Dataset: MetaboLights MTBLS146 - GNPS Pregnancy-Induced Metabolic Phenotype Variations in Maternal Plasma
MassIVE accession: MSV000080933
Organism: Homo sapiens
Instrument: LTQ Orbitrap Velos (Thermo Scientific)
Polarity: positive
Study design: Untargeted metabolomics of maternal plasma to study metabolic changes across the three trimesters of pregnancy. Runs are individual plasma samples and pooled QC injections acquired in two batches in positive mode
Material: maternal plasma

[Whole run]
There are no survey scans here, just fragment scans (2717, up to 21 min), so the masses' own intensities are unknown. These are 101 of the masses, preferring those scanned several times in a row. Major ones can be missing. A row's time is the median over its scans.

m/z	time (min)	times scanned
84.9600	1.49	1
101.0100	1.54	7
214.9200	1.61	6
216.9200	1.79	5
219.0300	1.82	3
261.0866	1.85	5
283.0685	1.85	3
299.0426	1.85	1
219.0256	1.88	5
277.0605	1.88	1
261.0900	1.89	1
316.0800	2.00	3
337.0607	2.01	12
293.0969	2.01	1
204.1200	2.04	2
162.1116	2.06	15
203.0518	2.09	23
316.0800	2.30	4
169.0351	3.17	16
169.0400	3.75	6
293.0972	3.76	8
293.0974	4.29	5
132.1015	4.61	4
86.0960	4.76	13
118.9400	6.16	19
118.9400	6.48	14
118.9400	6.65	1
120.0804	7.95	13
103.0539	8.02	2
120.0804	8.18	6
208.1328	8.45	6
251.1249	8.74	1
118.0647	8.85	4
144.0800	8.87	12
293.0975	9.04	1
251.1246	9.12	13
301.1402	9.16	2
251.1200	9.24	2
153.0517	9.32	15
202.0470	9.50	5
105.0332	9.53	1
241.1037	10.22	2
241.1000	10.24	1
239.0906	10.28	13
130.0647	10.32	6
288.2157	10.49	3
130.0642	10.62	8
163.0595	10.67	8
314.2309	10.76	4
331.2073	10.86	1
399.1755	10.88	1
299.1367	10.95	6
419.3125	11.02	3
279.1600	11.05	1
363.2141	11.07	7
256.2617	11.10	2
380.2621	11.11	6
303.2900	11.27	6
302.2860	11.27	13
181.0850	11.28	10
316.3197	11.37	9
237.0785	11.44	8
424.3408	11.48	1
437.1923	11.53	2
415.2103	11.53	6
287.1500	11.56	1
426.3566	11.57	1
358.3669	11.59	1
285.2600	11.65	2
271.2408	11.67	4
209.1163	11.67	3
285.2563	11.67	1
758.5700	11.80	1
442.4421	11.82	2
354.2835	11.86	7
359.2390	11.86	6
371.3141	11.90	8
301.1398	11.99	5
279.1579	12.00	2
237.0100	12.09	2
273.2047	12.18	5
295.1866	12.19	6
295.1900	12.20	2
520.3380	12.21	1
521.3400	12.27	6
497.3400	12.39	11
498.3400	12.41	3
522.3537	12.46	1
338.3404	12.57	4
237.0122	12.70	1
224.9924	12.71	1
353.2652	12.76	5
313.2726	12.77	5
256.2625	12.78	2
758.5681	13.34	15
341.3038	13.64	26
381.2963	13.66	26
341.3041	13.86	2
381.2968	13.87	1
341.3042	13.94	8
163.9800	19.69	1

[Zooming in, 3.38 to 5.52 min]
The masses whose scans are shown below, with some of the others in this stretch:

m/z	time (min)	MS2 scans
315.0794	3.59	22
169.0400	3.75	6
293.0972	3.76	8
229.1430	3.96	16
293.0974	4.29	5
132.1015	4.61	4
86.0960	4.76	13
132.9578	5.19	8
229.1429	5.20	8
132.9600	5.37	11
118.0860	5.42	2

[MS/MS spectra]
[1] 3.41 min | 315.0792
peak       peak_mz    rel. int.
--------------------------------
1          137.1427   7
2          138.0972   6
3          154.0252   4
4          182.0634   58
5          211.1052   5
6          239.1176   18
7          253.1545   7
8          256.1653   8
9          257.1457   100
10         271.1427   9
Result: Best ion formula, uncertain: C10H16N2NaO8+. This scan alone may not settle the call. Some main peaks are unassigned, so the spectrum may be mixed.

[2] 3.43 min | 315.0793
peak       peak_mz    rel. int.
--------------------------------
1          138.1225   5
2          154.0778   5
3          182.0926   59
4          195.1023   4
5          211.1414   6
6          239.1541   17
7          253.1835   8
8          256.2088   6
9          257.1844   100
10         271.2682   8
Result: Best ion formula, uncertain: C10H16N2NaO8+. This scan alone may not settle the call. Some main peaks are unassigned, so the spectrum may be mixed.

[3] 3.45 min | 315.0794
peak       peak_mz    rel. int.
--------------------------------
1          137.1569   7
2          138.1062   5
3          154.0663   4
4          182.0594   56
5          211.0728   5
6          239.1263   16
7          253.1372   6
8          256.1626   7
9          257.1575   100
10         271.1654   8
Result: Best ion formula, uncertain: C10H16N2NaO8+. This scan alone may not settle the call. Some main peaks are unassigned, so the spectrum may be mixed.

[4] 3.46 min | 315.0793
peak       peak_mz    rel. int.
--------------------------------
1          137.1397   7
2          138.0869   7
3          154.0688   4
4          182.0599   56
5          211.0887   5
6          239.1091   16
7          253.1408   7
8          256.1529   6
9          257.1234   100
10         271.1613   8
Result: Best ion formula, uncertain: C10H16N2NaO8+. This scan alone may not settle the call. Some main peaks are unassigned, so the spectrum may be mixed.

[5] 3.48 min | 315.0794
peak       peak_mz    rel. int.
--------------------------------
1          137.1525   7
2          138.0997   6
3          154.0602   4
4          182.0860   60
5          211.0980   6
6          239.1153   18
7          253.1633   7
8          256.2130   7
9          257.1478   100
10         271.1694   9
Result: The ion is C10H16N2NaO8+. This scan alone may not settle the call. Some main peaks are unassigned, so the spectrum may be mixed.

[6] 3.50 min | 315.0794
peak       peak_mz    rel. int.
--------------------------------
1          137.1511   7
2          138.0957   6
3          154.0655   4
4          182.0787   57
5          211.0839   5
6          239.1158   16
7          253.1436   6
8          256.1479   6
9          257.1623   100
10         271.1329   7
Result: The ion is C10H16N2NaO8+. This scan alone may not settle the call. Some main peaks are unassigned, so the spectrum may be mixed.

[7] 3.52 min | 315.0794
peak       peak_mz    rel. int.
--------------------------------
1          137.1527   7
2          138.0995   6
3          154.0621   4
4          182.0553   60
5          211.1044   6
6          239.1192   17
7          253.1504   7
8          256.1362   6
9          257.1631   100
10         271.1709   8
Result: Best ion formula, uncertain: C10H16N2NaO8+. This scan alone may not settle the call. Some main peaks are unassigned, so the spectrum may be mixed.

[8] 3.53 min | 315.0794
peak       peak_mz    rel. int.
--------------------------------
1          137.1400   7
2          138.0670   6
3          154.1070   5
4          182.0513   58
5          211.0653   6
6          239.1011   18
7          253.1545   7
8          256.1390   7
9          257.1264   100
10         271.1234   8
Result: Best ion formula, uncertain: C10H16N2NaO8+. This scan alone may not settle the call. Some main peaks are unassigned, so the spectrum may be mixed.

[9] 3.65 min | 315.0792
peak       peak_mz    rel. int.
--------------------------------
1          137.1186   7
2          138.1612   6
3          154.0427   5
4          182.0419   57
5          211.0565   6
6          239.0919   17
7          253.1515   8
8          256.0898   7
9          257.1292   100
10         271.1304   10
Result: The ion is C10H16N2NaO8+. This scan alone may not settle the call. Some main peaks are unassigned, so the spectrum may be mixed.

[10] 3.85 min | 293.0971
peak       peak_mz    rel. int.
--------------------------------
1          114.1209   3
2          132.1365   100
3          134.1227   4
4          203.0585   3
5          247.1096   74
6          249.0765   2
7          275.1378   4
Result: Likely metal adduct ion. This scan alone may not settle the call. Confidence 0.80.

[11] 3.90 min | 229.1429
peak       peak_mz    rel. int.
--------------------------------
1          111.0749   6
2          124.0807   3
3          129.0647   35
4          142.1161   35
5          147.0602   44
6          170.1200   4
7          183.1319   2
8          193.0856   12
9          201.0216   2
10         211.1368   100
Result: Best ion formula, uncertain: C12H21O4+. This scan alone may not settle the call. Some main peaks are unassigned, so the spectrum may be mixed.

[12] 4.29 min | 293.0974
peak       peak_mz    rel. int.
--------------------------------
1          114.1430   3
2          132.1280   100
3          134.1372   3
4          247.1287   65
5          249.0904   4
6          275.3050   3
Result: Best ion formula, uncertain: C10H17N2O8+. This ion alone may not settle the call. Some main peaks are unassigned, so the spectrum may be mixed.

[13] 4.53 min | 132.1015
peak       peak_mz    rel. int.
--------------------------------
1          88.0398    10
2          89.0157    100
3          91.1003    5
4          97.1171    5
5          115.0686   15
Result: Best ion formula, uncertain: C6H14NO2+. Some main peaks are unassigned, so the spectrum may be mixed.

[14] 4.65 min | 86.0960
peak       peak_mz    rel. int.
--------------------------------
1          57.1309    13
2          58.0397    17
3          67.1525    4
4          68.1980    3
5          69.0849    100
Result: Best ion formula, uncertain: C5H12N+. This scan alone may not settle the call. Some main peaks are unassigned, so the spectrum may be mixed.

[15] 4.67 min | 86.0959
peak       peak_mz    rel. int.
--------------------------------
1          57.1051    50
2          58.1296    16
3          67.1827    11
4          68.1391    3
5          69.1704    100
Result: Best ion formula, uncertain: C5H12N+. This scan alone may not settle the call. Some main peaks are unassigned, so the spectrum may be mixed.

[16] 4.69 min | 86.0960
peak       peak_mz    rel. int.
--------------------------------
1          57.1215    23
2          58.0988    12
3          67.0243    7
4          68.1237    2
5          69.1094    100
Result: Best ion formula, uncertain: C5H12N+. This scan alone may not settle the call. Some main peaks are unassigned, so the spectrum may be mixed.

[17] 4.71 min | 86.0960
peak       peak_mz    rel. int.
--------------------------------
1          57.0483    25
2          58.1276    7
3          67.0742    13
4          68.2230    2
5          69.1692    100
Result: Best ion formula, uncertain: C5H12N+. This scan alone may not settle the call. Some main peaks are unassigned, so the spectrum may be mixed.

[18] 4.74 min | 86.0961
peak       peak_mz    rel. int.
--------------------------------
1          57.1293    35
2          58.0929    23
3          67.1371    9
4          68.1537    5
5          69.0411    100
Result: The ion is C5H12N+. This scan alone may not settle the call. Some main peaks are unassigned, so the spectrum may be mixed.

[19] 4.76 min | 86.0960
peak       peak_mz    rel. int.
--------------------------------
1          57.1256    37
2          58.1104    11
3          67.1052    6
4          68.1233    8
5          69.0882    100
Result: The ion is C5H12N+. This scan alone may not settle the call. Some main peaks are unassigned, so the spectrum may be mixed.

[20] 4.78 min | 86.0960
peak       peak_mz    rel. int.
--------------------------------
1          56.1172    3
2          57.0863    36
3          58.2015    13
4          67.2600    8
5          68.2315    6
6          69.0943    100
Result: Best ion formula, uncertain: C5H12N+. This scan alone may not settle the call. Some main peaks are unassigned, so the spectrum may be mixed.

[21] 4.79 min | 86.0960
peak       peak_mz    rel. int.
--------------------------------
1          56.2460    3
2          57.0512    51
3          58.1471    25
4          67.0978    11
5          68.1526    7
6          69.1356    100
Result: Best ion formula, uncertain: C5H12N+. This scan alone may not settle the call. Some main peaks are unassigned, so the spectrum may be mixed.

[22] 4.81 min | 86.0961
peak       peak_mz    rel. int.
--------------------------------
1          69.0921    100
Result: Best ion formula, uncertain: C5H12N+. This scan alone may not settle the call. Some main peaks are unassigned, so the spectrum may be mixed.

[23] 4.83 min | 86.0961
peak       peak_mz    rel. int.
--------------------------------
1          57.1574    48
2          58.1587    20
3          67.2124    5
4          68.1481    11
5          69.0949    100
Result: Best ion formula, uncertain: C5H12N+. This scan alone may not settle the call. Some main peaks are unassigned, so the spectrum may be mixed.

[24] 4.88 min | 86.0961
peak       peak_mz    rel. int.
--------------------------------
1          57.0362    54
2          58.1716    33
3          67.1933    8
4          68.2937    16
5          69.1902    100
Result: Best ion formula, uncertain: C5H12N+. This scan alone may not settle the call. Some main peaks are unassigned, so the spectrum may be mixed.

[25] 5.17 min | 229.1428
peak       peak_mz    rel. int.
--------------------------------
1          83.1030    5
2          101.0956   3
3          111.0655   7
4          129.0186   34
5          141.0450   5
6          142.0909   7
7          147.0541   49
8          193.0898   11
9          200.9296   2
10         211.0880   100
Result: The ion is C12H21O4+. This scan alone may not settle the call. Some main peaks are unassigned, so the spectrum may be mixed.

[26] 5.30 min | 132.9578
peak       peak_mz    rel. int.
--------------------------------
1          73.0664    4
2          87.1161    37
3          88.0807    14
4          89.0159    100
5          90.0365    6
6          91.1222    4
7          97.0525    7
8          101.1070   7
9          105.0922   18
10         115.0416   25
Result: Likely inorganic or metal-containing ion. This scan alone may not settle the call. Confidence 0.61.

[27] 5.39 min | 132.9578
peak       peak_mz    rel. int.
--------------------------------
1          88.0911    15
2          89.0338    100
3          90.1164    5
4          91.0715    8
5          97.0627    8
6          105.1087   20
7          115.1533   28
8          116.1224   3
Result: Likely inorganic or metal-containing ion. This scan alone may not settle the call. Confidence 0.64.

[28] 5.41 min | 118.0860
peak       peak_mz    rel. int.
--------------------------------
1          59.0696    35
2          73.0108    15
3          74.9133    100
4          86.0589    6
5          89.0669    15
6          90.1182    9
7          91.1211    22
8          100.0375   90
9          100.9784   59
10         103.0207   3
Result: Best ion formula, uncertain: C5H12NO2+. Some main peaks are unassigned, so the spectrum may be mixed.

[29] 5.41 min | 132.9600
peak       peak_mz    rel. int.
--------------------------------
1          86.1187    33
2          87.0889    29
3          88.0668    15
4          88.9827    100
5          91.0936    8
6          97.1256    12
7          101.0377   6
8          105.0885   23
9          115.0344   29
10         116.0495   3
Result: Likely inorganic or metal-containing ion. This scan alone may not settle the call. Confidence 0.78.

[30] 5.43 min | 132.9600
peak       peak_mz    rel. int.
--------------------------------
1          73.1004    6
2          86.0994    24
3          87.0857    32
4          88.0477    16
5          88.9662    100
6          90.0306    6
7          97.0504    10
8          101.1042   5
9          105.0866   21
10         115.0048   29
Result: Likely inorganic or metal-containing ion. This scan alone may not settle the call. Confidence 0.78.

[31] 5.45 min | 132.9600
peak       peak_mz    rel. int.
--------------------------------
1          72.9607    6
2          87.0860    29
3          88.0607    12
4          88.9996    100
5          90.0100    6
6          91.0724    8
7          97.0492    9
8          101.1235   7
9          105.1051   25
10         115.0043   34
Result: Likely inorganic or metal-containing ion. This scan alone may not settle the call. Confidence 0.78.

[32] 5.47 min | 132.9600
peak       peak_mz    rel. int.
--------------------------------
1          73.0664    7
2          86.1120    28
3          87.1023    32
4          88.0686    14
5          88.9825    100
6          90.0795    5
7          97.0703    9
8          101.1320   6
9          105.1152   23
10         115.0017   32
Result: Likely inorganic or metal-containing ion. This scan alone may not settle the call. Confidence 0.78.

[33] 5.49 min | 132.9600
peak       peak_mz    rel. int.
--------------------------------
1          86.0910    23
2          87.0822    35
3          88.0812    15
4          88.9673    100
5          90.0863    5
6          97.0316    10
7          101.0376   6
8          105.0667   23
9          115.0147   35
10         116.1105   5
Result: Likely inorganic or metal-containing ion. This scan alone may not settle the call. Confidence 0.78.

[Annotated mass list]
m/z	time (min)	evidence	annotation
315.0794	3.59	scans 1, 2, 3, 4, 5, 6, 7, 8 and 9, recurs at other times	tentatively C10H16N2NaO8+ (the spectrum may be mixed) (perhaps background, or a peak's tail)
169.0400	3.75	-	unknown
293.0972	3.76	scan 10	probably a metal adduct ion
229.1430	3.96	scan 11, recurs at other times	tentatively C12H21O4+ (the spectrum may be mixed) (perhaps background, or a peak's tail)
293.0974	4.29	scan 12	tentatively C10H17N2O8+ (the spectrum may be mixed)
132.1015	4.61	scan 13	tentatively C6H14NO2+ (the spectrum may be mixed)
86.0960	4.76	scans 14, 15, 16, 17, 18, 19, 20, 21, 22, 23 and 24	tentatively C5H12N+ (the spectrum may be mixed)
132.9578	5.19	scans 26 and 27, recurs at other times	probably an inorganic or metal-containing ion (perhaps background, or a peak's tail)
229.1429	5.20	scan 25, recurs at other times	probably C12H21O4+ (the spectrum may be mixed) (perhaps background, or a peak's tail)
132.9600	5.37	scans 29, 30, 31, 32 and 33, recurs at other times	probably an inorganic or metal-containing ion (perhaps background, or a peak's tail)
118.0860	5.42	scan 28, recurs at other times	tentatively C5H12NO2+ (the spectrum may be mixed) (perhaps background, or a peak's tail)